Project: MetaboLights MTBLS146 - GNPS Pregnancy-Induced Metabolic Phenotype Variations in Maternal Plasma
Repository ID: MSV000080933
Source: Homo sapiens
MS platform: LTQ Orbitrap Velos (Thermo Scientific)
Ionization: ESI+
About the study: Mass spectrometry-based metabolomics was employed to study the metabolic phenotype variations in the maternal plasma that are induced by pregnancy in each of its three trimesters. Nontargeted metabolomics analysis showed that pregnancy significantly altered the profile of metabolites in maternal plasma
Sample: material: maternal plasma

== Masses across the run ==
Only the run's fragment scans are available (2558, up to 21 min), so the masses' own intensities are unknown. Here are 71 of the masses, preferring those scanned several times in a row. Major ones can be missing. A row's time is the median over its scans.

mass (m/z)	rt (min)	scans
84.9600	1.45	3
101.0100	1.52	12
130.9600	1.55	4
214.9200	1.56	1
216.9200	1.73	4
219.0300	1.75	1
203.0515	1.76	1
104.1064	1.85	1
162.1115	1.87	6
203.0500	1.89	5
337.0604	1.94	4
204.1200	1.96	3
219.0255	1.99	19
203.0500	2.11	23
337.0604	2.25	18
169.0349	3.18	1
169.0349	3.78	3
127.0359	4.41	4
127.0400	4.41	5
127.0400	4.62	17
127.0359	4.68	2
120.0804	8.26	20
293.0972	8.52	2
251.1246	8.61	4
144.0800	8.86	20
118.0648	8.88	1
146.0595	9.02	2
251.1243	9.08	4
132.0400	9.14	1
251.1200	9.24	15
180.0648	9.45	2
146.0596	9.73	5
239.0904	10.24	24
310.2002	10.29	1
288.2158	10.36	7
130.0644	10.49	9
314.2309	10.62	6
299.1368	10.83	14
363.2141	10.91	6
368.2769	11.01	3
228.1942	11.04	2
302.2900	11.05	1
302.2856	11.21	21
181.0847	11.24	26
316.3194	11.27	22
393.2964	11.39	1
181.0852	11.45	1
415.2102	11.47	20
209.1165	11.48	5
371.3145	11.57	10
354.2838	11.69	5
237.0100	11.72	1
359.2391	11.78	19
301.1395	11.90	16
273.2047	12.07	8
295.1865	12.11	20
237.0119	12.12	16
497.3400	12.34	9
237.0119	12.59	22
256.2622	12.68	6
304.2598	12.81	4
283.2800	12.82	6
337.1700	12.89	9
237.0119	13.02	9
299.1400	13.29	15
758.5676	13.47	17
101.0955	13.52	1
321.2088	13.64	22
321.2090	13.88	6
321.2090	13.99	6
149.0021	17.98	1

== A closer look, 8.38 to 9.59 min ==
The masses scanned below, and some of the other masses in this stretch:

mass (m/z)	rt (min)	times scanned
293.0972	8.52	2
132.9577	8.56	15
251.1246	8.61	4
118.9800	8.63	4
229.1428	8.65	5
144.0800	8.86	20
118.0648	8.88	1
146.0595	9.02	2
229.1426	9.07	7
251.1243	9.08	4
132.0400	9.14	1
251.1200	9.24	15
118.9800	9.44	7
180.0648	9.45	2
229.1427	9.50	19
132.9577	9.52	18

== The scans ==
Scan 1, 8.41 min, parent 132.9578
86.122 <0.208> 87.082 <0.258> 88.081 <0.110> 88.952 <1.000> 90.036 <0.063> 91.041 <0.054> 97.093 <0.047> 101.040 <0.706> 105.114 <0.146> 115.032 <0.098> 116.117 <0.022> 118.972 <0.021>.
Reads as inorganic or metal-containing ion. This scan alone may not settle the call. Confidence 0.71.

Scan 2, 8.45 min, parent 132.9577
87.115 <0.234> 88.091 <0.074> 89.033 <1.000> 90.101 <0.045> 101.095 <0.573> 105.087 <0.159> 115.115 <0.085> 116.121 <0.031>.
Reads as inorganic or metal-containing ion. This scan alone may not settle the call. Confidence 0.65.

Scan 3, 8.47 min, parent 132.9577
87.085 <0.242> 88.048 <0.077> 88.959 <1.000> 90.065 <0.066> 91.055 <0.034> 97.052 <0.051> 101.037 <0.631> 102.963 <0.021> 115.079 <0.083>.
Reads as inorganic or metal-containing ion. This scan alone may not settle the call. Confidence 0.72.

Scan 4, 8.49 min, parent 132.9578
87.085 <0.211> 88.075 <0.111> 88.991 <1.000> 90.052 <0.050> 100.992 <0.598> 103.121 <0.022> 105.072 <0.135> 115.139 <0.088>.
Reads as inorganic or metal-containing ion. This scan alone may not settle the call. Confidence 0.68.

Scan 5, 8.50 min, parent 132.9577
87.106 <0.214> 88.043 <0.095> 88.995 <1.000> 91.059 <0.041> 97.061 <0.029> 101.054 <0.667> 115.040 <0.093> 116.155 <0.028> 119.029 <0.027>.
Reads as inorganic or metal-containing ion. This scan alone may not settle the call. Confidence 0.74.

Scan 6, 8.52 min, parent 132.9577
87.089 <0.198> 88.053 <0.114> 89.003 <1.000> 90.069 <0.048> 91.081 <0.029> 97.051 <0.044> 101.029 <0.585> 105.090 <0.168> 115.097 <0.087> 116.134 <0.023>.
Reads as inorganic or metal-containing ion. This scan alone may not settle the call. Confidence 0.74.

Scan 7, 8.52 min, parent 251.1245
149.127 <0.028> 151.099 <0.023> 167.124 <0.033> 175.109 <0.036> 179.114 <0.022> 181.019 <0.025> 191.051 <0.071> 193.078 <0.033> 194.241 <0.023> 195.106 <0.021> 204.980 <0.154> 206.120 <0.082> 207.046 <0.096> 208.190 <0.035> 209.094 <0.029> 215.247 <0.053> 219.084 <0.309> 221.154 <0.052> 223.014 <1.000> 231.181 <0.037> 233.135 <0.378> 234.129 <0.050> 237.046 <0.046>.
Tentative composition C12H20NaO4+. Another ion of the same compound would help confirm this. Much of the strong signal is not assigned to this ion.

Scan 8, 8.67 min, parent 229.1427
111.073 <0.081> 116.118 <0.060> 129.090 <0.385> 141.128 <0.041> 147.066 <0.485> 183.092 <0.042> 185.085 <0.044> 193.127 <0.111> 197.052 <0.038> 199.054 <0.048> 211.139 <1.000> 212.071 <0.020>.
Tentative composition C12H21O4+. This scan alone may not settle the call. Much of the strong signal is not assigned to this ion.

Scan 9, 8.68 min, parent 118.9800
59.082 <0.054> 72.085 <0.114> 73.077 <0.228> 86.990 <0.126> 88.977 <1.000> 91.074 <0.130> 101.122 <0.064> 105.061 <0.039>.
Reads as inorganic or metal-containing ion. This scan alone may not settle the call. Confidence 0.78.

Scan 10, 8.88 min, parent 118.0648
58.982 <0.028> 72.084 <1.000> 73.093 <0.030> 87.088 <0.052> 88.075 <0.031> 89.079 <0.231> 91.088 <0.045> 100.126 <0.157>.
Tentative composition C8H8N+. This scan alone may not settle the call. Much of the strong signal is not assigned to this ion.

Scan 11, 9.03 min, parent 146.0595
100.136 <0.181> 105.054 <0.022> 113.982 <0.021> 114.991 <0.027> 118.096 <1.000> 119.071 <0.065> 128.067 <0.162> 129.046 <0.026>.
Tentative composition C9H8NO+. This scan alone may not settle the call. Much of the strong signal is not assigned to this ion.

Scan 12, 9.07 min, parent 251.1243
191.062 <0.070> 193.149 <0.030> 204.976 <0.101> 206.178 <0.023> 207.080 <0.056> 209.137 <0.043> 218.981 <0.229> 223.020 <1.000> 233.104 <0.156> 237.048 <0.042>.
Tentative composition C12H20NaO4+. Another ion of the same compound would help confirm this. Much of the strong signal is not assigned to this ion.

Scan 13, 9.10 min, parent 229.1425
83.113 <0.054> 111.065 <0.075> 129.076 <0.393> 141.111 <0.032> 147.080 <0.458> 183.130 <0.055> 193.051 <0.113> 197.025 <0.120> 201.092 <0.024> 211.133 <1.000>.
Tentative composition C12H21O4+. This scan alone may not settle the call. Confidence 0.82.
Peak formulas, by exact mass: 147.080: C10H11O+; 211.133: C12H19O3+ loss of H2O

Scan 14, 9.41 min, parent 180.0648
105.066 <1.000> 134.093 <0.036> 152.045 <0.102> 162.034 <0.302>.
Ion formula C9H10NO3+; adduct and structure open. This scan alone may not settle the call. Much of the strong signal is not assigned to this ion.

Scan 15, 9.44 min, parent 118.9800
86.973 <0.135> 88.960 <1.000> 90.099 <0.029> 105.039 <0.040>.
Reads as inorganic or metal-containing ion. Confidence 0.65.

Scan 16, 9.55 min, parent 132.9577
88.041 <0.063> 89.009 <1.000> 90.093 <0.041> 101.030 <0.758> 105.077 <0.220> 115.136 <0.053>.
Reads as inorganic or metal-containing ion. This scan alone may not settle the call. Confidence 0.59.

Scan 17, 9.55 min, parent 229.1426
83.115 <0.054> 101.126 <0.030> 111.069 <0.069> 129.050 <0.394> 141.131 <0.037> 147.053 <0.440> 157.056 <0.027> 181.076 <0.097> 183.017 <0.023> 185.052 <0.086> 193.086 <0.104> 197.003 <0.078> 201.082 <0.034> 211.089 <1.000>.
Ion formula C12H21O4+; adduct and structure open. This scan alone may not settle the call. Much of the strong signal is not assigned to this ion.

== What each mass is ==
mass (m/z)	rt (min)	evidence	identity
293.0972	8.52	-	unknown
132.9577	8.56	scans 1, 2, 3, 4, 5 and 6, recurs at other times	probably an inorganic or metal-containing ion (perhaps background, or a peak's tail)
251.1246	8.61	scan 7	tentatively C12H20NaO4+ (the spectrum may be mixed)
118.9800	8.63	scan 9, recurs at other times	probably an inorganic or metal-containing ion (perhaps background, or a peak's tail)
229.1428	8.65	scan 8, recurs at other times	tentatively C12H21O4+ (the spectrum may be mixed) (perhaps background, or a peak's tail)
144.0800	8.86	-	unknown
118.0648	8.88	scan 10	tentatively C8H8N+ (the spectrum may be mixed)
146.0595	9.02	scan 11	tentatively C9H8NO+ (the spectrum may be mixed)
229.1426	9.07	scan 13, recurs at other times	tentatively C12H21O4+ (perhaps background, or a peak's tail)
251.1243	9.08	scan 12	tentatively C12H20NaO4+ (the spectrum may be mixed)
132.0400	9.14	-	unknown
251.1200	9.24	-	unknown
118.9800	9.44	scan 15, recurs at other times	probably an inorganic or metal-containing ion (perhaps background, or a peak's tail)
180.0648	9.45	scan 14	probably C9H10NO3+ (the spectrum may be mixed)
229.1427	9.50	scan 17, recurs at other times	probably C12H21O4+ (the spectrum may be mixed) (perhaps background, or a peak's tail)
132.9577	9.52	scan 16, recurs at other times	probably an inorganic or metal-containing ion (perhaps background, or a peak's tail)